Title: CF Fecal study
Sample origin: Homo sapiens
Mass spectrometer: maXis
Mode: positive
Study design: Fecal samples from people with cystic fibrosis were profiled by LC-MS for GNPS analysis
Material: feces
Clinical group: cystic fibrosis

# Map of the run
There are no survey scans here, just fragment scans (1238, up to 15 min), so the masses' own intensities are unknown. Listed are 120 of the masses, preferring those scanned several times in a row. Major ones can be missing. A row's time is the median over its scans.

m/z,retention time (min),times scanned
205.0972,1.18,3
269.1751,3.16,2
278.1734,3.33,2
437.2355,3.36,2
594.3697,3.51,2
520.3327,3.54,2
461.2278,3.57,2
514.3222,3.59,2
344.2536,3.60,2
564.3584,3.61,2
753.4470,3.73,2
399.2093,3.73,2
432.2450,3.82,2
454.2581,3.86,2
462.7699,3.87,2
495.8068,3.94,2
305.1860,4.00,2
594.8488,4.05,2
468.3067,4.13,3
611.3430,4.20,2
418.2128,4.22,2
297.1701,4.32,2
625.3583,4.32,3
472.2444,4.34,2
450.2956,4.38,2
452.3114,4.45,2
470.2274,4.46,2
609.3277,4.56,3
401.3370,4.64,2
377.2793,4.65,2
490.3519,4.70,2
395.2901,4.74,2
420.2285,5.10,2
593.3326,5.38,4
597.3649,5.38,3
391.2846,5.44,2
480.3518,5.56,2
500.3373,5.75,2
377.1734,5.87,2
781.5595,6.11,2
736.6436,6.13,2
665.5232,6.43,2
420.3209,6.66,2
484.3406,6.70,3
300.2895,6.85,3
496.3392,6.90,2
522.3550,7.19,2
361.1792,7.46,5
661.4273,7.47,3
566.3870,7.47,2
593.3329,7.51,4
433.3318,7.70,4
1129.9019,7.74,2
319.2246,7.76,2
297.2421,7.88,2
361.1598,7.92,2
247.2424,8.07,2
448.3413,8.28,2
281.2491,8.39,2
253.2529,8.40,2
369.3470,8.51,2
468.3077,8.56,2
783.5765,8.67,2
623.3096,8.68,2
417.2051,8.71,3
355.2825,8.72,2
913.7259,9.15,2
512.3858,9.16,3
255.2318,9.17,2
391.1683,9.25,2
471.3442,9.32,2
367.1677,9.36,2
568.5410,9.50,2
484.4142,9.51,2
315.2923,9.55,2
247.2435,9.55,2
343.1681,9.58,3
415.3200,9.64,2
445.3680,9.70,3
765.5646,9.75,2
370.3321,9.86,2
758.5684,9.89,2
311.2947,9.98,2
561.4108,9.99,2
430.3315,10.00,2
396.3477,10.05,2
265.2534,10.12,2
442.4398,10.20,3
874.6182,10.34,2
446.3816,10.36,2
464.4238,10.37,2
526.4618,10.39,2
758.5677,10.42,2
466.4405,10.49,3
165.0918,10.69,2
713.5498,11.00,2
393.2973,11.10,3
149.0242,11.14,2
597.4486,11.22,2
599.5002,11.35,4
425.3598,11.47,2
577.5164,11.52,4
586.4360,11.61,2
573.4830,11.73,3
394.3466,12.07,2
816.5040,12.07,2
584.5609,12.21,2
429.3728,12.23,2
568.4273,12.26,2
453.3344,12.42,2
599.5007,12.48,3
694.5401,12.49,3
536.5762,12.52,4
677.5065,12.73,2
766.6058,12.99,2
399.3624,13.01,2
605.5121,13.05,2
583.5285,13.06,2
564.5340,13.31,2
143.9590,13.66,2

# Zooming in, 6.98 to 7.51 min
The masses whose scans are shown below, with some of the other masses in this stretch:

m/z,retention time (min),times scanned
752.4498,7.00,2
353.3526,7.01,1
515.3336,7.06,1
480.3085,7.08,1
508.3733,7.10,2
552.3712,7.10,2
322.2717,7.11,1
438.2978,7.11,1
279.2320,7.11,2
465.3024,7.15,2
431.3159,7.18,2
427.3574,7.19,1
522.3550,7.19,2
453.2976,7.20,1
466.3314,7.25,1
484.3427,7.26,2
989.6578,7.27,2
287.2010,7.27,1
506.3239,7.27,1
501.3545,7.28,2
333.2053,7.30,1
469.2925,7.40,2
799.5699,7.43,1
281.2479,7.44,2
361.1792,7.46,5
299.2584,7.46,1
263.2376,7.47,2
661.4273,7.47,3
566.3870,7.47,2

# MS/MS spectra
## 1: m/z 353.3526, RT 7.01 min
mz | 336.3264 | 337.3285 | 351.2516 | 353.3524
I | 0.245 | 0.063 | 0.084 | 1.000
The ion is C22H45N2O+.
Fragment ions:
- 353.3524 precursor
- 336.3264 C22H42NO+ loss of NH3

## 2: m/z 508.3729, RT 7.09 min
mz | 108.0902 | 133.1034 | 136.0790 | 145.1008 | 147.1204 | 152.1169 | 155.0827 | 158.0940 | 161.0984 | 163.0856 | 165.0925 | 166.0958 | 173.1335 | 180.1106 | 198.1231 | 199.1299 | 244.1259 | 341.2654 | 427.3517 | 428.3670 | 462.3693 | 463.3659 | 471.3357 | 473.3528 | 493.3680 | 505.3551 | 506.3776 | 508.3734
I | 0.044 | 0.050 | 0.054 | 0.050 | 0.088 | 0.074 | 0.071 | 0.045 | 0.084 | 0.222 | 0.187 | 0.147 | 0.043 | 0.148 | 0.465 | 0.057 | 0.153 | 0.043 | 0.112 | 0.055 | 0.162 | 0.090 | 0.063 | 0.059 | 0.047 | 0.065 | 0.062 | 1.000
Losses from the precursor: CH2O2 to 462.3693. Low-mass fragments fit 145.1008 C11H13+.

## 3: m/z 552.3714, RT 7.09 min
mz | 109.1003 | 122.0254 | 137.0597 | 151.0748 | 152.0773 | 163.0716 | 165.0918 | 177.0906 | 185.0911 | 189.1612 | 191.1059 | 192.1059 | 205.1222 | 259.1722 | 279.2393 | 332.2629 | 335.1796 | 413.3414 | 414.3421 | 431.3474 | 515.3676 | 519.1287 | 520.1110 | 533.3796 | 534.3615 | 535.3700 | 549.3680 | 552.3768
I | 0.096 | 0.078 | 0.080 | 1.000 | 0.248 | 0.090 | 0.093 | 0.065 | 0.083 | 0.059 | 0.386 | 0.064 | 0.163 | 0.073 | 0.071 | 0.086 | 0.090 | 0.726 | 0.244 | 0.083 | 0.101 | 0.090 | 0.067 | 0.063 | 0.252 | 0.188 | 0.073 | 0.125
Losses from the precursor: H2O to 534.3615. Low-mass fragments fit 165.0918 C10H13O2+, 109.1003 C8H13+.

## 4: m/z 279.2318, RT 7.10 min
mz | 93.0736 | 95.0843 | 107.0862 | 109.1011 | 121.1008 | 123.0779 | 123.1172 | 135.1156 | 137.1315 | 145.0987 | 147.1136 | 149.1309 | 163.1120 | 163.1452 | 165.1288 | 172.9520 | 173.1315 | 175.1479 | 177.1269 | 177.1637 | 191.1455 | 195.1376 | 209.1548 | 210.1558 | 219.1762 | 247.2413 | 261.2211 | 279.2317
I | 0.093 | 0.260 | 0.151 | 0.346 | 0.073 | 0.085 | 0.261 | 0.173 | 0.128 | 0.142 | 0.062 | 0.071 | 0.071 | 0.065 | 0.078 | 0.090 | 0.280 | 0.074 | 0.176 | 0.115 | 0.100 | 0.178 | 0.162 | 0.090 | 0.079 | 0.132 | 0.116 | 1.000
The ion is C18H31O2+. A better scan would help confirm this.

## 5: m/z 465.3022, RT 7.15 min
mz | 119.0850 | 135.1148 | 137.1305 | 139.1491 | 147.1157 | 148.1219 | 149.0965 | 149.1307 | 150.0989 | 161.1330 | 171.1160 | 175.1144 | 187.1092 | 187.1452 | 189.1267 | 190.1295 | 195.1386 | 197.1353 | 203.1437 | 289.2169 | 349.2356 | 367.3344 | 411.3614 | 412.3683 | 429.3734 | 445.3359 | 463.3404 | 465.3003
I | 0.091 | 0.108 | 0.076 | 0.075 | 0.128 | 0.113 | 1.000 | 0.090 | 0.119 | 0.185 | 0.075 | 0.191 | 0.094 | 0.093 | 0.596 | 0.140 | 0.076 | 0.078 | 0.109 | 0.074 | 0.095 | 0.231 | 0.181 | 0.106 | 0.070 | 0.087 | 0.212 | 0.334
Tentative composition C27H45O4S+. A better scan would help confirm this.
Fragment ions:
- 465.3003 precursor
- 367.3344 C27H43+ loss of H2O4S
- 349.2356 C21H33O4+ loss of C6H12S
- 289.2169 C19H29O2+ loss of C8H16O2S
- 203.1437 C14H19O+
- 197.1353 C12H21S+
- 195.1386 C12H19O2+
- 189.1267 C13H17O+
- 175.1144 C9H19OS+
- 171.1160 C13H15+
- 161.1330 C12H17+
- 149.0965 C10H13O+
- 119.0850 C9H11+
Structure candidates, most likely first:
- Vitamin D3 sulfoconjugate, C=C1CCC(OS(=O)(=O)O)CC1=CC=C1CCCC2(C)C1CCC2C(C)CCCC(C)C as [M+H]+, p=0.07
- CC(C)CCCC(C)C1CCC2C3CC=C4CCCC5(OS(=O)(=O)O5)C4(C)C3CCC12C as [M+H]+, p=0.05
- CC(C)CCCC(C)C1CCC2C3C(O)C=C4CC(OS(=O)(=O)O)CCC4(C)C3CCC12C as [M+H-H2O]+, p=0.04
- cholesta-5,7-dien-3beta-ol 3-sulfate, CC(C)CCCC(C)C1CCC2C3=CC=C4CC(OS(=O)(=O)O)CCC4(C)C3CCC21C as [M+H]+, p=0.04
- something else, p=0.80

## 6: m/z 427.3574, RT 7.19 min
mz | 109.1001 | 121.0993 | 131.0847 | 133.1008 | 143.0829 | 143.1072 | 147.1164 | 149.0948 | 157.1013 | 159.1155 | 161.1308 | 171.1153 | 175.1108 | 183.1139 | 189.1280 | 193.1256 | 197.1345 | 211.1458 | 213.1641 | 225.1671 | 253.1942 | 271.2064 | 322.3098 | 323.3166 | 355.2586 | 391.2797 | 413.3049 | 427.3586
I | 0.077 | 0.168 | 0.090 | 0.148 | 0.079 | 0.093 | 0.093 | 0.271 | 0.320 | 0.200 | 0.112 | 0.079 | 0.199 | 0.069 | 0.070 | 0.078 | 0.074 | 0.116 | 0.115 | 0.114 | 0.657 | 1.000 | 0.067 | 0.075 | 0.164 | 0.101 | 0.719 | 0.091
Tentative composition C29H47O2+. Class: Steroids and steroid derivatives.
Fragment ions:
- 271.2064 C19H27O+ loss of C10H20O
- 253.1942 C19H25+ loss of C10H22O2
- 213.1641 C16H21+
- 189.1280 C13H17O+
- 175.1108 C12H15O+
- 157.1013 C12H13+
- 147.1164 C11H15+
- 143.1072 C8H15O2+
- 133.1008 C10H13+
- 131.0847 C10H11+

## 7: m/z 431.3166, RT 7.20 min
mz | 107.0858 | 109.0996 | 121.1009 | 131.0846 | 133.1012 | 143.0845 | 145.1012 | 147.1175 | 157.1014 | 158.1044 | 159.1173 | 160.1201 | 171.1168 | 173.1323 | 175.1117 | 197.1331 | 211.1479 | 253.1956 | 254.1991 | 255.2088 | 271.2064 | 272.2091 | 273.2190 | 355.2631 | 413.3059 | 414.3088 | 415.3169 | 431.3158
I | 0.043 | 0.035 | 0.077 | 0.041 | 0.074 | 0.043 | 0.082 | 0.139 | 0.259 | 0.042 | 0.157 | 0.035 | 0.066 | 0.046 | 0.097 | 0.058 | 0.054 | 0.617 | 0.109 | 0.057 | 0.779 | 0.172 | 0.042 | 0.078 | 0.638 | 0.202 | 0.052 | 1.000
The ion is C27H43O4+. Class: Steroids and steroid derivatives.
Fragment ions:
- 431.3158 precursor
- 413.3059 C27H41O3+ loss of H2O
- 355.2631 C24H35O2+ loss of C3H8O2
- 271.2064 C19H27O+ loss of C8H16O3
- 253.1956 C19H25+ loss of C8H18O4
- 211.1479 C16H19+
- 197.1331 C15H17+
- 175.1117 C12H15O+
- 173.1323 C13H17+
- 171.1168 C13H15+
- 159.1173 C12H15+
- 157.1014 C12H13+
- 147.1175 C11H15+
- 145.1012 C11H13+
- 143.0845 C11H11+
- 133.1012 C10H13+
- 131.0846 C10H11+
- 121.1009 C9H13+
- 107.0858 C8H11+

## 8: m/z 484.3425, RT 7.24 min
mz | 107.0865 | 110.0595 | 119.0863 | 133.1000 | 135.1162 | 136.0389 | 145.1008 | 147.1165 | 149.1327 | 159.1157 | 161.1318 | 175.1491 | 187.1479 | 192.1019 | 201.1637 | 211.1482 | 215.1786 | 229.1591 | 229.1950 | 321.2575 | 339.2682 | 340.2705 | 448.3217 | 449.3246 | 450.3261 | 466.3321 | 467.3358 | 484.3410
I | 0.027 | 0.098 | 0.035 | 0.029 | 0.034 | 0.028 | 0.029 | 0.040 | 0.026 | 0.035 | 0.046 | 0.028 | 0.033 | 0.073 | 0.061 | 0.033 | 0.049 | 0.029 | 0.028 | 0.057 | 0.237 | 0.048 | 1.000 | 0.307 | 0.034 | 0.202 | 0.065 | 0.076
Likely formula C30H45NO4 ([M+H]+, ion C30H46NO4+). Class: Steroids and steroid derivatives.
Fragment ions:
- 484.3410 precursor
- 466.3321 C30H44NO3+ loss of H2O
- 448.3217 C30H42NO2+ loss of 2 H2O
- 339.2682 C24H35O+ loss of C6H11NO3
- 321.2575 C24H33+ loss of C6H13NO4
- 215.1786 C16H23+
- 201.1637 C15H21+
- 192.1019 C11H14NO2+
- 161.1318 C12H17+
- 110.0595 C6H8NO+
Structure candidates for C30H45NO4 [M+H]+, most likely first:
- CC(CCC(=O)Nc1ccccc1O)C1CCC2C3CCC4CC(O)CCC4(C)C3CC(O)C12C (in silico), p=0.10
- something else, p=0.90

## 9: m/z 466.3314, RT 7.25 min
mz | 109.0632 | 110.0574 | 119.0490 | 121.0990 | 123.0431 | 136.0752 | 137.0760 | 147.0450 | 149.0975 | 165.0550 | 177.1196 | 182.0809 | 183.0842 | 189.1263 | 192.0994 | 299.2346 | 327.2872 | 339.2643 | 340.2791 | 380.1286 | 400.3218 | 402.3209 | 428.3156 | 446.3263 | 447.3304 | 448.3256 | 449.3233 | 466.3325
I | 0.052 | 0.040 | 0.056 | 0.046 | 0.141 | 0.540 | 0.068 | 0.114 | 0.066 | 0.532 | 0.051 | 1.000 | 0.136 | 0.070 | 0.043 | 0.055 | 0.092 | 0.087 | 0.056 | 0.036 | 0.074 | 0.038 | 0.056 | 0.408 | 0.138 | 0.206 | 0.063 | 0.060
The ion is C30H44NO3+. This ion alone may not settle the call.
Fragment ions:
- 466.3325 precursor
- 428.3156 C27H42NO3+ loss of C3H2
- 400.3218 C26H42NO2+ loss of C4H2O
- 327.2872 C20H39O3+ loss of C10H5N
- 189.1263 C13H17O+
- 182.0809 C9H12NO3+
- 165.0550 C9H9O3+
- 136.0752 C8H10NO+
- 123.0431 C7H7O2+
- 119.0490 C8H7O+

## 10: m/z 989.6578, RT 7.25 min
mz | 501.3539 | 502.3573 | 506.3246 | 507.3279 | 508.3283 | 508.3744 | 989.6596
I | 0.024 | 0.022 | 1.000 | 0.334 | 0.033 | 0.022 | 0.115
Elutes with scan 8, and the two masses fit one molecule, C30H45NO4, as [M+H]+ there and [2M+Na]+ here. So this ion is probably C60H90N2NaO8+.

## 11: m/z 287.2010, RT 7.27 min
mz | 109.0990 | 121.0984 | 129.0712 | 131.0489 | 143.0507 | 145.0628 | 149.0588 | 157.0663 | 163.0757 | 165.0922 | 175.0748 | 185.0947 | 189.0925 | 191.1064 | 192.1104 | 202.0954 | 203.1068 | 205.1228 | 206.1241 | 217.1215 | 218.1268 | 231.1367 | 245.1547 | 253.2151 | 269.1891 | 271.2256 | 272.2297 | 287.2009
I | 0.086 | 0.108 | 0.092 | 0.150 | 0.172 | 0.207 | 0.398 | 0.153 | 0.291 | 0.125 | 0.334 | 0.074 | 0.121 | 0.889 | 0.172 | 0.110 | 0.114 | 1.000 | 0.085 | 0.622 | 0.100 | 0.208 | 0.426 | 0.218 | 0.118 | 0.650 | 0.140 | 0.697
The ion is C19H27O2+. Class: Prenol lipids.
Fragment ions:
- 287.2009 precursor
- 269.1891 C19H25O+ loss of H2O
- 245.1547 C16H21O2+ loss of C3H6
- 231.1367 C15H19O2+ loss of C4H8
- 217.1215 C14H17O2+ loss of C5H10
- 205.1228 C13H17O2+ loss of C6H10
- 203.1068 C13H15O2+ loss of C6H12
- 191.1064 C12H15O2+ loss of C7H12
- 175.0748 C11H11O2+ loss of C8H16
- 163.0757 C10H11O2+ loss of C9H16
- 149.0588 C9H9O2+ loss of C10H18
- 131.0489 C9H7O+ loss of C10H20O

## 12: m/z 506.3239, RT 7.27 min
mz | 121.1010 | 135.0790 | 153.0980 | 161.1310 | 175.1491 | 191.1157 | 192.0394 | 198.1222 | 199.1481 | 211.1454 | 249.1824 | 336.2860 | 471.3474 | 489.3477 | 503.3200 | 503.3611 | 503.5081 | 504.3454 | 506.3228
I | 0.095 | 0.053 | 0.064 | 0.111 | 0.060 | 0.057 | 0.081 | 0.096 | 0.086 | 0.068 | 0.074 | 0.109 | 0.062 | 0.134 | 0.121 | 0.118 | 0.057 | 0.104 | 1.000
Appears at about the same time as scan 8, and the two masses fit one molecule, C30H45NO4, as [M+H]+ there and [M+Na]+ here. The ion is then C30H45NNaO4+.

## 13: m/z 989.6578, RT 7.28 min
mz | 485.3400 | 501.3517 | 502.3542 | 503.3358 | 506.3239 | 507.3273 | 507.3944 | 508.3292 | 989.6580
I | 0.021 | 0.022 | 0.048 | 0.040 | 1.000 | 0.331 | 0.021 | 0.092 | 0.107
Elutes with scan 8, and together they fit one molecule, C30H45NO4, as [M+H]+ there and [2M+Na]+ here. That would make the ion C60H90N2NaO8+.
Fragment ions:
- 989.6580 precursor
- 502.3542 C30H48NO5+

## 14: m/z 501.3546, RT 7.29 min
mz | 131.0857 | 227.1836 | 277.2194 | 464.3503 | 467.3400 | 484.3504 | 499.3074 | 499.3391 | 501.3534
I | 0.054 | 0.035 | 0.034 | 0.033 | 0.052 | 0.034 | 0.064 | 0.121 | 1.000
The ion is C29H50NaO5+. This ion alone may not settle the call.

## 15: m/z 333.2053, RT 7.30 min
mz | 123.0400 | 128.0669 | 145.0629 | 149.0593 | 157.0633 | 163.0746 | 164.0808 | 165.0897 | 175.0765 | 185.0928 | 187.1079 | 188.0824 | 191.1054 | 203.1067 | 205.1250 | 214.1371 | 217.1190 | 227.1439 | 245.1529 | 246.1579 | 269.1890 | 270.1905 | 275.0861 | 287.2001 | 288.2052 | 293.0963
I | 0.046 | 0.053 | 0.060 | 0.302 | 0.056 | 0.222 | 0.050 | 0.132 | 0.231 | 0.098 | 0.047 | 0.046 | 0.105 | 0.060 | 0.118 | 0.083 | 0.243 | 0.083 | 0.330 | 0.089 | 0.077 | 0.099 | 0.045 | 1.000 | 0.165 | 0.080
Tentative composition C20H29O4+. The call may need more than this one scan.
Fragment ions:
- 287.2001 C19H27O2+ loss of CH2O2
- 269.1890 C19H25O+ loss of CH2O2 + H2O
- 245.1529 C16H21O2+ loss of C4H8O2
- 227.1439 C16H19O+ loss of C4H10O3
- 203.1067 C13H15O2+ loss of C7H14O2
- 191.1054 C12H15O2+ loss of C8H14O2
- 163.0746 C10H11O2+ loss of C10H18O2
- 149.0593 C9H9O2+ loss of C11H20O2
Structure candidates for C20H28O4 [M+H]+, most likely first:
- Carnosic acid, CC(C)c1cc2c(c(O)c1O)C1(C(=O)O)CCCC(C)(C)C1CC2, p=0.29
- CC(C)c1cc(O)c2c(c1O)CCC1C(C)(C)CCCC21C(=O)O, p=0.04
- something else, p=0.67

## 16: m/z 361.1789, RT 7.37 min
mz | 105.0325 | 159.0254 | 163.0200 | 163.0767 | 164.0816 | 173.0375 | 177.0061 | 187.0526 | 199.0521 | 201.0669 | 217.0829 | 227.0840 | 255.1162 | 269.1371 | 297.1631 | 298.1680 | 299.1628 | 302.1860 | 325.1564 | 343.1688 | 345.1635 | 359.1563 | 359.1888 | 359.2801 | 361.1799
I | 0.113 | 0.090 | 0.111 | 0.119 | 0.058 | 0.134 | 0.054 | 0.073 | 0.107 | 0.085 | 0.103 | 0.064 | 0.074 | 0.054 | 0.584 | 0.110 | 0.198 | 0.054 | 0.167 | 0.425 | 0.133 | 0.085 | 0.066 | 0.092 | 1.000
Losses from the precursor: H2O to 343.1688, 2 H2O to 325.1564, CH2O2 + H2O to 297.1631.

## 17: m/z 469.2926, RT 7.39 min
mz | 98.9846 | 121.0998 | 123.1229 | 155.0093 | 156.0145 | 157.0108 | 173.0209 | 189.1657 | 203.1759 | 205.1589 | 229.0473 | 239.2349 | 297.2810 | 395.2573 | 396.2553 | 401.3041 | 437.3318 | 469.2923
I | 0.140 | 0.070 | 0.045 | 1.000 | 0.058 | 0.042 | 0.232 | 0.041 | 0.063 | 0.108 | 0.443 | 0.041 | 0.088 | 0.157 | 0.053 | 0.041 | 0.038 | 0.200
Lipid LPG O-16:1 (C22H45O8P, [M+H]+); chains and positions are not fixed.
Fragment ions:
- 469.2923 precursor
- 395.2573 C19H40O6P+ loss of C3H6O2
- 229.0473 C6H14O7P+
- 205.1589 C14H21O+
- 173.0209 C3H10O6P+
- 155.0093 C3H8O5P+
- 98.9846 H4O4P+

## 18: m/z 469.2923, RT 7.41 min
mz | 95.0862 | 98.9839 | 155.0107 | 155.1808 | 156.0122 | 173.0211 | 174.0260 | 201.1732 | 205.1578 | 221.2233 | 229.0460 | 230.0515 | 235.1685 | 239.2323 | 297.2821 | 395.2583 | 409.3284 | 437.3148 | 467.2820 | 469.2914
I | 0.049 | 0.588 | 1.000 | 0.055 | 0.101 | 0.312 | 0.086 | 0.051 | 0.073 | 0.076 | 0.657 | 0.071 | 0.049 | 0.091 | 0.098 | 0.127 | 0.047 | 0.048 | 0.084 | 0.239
Lipid LPG O-16:1 (C22H45O8P, [M+H]+); chains and positions are not fixed.
Fragment ions:
- 469.2914 precursor
- 235.1685 C15H23O2+
- 229.0460 C6H14O7P+
- 205.1578 C14H21O+
- 173.0211 C3H10O6P+
- 155.0107 C3H8O5P+
- 98.9839 H4O4P+
- 95.0862 C7H11+

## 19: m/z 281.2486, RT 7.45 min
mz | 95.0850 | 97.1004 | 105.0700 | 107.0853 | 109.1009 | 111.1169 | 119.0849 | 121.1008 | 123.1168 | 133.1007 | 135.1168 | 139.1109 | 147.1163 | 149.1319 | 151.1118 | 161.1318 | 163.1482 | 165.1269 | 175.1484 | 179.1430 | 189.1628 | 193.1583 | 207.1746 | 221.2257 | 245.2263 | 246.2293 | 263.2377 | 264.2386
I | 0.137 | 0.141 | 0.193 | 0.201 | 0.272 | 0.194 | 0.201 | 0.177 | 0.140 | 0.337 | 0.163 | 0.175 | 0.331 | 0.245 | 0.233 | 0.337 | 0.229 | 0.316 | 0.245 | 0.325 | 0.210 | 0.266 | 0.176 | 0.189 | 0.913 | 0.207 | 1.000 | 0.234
Likely formula C18H32O2 ([M+H]+, ion C18H33O2+).
Fragment ions:
- 263.2377 C18H31O+ loss of H2O
- 245.2263 C18H29+ loss of 2 H2O
- 221.2257 C16H29+ loss of C2H4O2
- 207.1746 C14H23O+ loss of C4H10O
- 193.1583 C13H21O+ loss of C5H12O
- 179.1430 C12H19O+ loss of C6H14O
- 165.1269 C11H17O+ loss of C7H16O
- 163.1482 C12H19+ loss of C6H14O2
- 151.1118 C10H15O+ loss of C8H18O
- 149.1319 C11H17+ loss of C7H16O2
- 147.1163 C11H15+
- 139.1109 C9H15O+ loss of C9H18O
- 135.1168 C10H15+ loss of C8H18O2
- 133.1007 C10H13+
- 123.1168 C9H15+ loss of C9H18O2
- 121.1008 C9H13+ loss of C9H20O2
- 119.0849 C9H11+
- 111.1169 C8H15+ loss of C10H18O2
- 109.1009 C8H13+ loss of C10H20O2
- 107.0853 C8H11+ loss of C10H22O2
- 105.0700 C8H9+
- 97.1004 C7H13+ loss of C11H20O2
- 95.0850 C7H11+ loss of C11H22O2

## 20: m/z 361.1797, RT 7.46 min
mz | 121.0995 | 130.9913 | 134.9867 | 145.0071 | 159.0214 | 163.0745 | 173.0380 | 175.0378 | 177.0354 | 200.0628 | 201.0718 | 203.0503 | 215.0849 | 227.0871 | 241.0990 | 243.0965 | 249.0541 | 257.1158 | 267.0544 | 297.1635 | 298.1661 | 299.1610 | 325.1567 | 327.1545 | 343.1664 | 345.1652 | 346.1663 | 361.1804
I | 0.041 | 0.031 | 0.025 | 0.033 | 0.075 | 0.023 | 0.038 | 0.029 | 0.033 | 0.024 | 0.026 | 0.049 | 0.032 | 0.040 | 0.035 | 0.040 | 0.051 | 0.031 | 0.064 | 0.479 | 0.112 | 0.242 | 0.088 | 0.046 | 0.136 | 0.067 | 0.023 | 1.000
Losses from the precursor: CH2O2 + H2O to 297.1635. Tentative formulas, best first: C16H29N2O5S+, score 0.23.

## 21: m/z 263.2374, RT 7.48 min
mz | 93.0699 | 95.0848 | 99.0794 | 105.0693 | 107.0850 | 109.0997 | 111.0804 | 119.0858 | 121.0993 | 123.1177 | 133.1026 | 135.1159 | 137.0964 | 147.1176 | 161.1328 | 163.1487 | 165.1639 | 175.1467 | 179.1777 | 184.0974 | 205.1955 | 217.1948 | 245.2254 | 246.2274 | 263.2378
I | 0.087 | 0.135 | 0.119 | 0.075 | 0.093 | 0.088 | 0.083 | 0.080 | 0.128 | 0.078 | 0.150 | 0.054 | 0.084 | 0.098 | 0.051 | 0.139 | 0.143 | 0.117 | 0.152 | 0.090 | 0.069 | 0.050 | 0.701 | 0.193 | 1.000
Elutes with scan 19, and the two masses fit one molecule, C18H32O2, as [M+H]+ there and [M+H-H2O]+ here. That would make the ion C18H31O+.
Fragment ions:
- 263.2378 precursor
- 245.2254 C18H29+ loss of H2O
- 217.1948 C16H25+ loss of C2H6O
- 205.1955 C15H25+ loss of C3H6O
- 165.1639 C12H21+ loss of C6H10O
- 163.1487 C12H19+ loss of C6H12O
- 161.1328 C12H17+ loss of C6H14O
- 147.1176 C11H15+ loss of C7H16O
- 137.0964 C9H13O+ loss of C9H18
- 135.1159 C10H15+ loss of C8H16O
- 123.1177 C9H15+ loss of C9H16O
- 119.0858 C9H11+ loss of C9H20O
- 111.0804 C7H11O+ loss of C11H20
- 107.0850 C8H11+ loss of C10H20O
- 105.0693 C8H9+ loss of C10H22O
- 99.0794 C6H11O+ loss of C12H20
- 95.0848 C7H11+ loss of C11H20O
- 93.0699 C7H9+ loss of C11H22O

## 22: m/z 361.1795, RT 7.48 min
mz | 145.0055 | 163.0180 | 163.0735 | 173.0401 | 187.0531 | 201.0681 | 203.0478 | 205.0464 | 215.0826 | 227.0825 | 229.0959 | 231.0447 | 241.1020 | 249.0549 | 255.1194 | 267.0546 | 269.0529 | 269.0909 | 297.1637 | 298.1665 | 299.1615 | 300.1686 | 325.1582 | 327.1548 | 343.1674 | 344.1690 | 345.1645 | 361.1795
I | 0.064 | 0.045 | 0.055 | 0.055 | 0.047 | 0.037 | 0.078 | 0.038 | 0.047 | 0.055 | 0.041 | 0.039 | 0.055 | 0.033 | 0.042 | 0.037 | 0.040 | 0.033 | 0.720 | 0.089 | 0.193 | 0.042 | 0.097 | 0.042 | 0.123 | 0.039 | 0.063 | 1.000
Losses from the precursor: H2O to 343.1674, 2 H2O to 325.1582, CH2O2 + H2O to 297.1637.

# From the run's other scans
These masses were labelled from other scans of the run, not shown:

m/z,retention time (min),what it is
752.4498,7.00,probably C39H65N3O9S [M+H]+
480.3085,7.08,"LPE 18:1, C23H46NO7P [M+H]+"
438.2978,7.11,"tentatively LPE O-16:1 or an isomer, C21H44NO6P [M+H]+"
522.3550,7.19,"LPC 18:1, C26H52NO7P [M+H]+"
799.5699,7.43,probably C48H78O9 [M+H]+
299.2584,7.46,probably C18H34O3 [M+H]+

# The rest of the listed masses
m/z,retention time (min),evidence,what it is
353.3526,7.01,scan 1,C22H45N2O+
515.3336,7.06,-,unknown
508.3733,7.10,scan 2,unknown
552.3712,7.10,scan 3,unknown
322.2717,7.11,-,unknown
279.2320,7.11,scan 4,probably C18H31O2+
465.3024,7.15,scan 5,tentatively C27H45O4S+
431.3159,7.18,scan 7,C27H43O4+
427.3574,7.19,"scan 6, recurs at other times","tentatively C29H47O2+ (perhaps background, or a peak's tail)"
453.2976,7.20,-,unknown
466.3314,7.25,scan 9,probably C30H44NO3+
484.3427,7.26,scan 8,probably C30H45NO4 [M+H]+
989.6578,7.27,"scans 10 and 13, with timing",probably [2M+Na]+ of the molecule that gives 484.3427 (C30H45NO4)
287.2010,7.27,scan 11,C19H27O2+
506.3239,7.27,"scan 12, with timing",probably [M+Na]+ of the molecule that gives 484.3427 (C30H45NO4)
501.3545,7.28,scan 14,probably C29H50NaO5+
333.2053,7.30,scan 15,tentatively C20H29O4+
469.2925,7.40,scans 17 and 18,"LPG O-16:1, C22H45O8P [M+H]+"
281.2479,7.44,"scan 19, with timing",probably [M+H-H2O]+ of the molecule that gives 299.2584 (C18H34O3)
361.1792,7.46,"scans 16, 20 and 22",unknown
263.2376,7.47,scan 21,C18H31O+
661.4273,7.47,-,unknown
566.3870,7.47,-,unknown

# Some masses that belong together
- At 7.26 min, 3 masses probably come from one molecule, C30H45NO4: 484.3427 [M+H]+, 506.3239 [M+Na]+ and 989.6578 [2M+Na]+.
- At 7.46 min, 2 masses probably come from one molecule, C18H34O3: 299.2584 [M+H]+ and 281.2479 [M+H-H2O]+.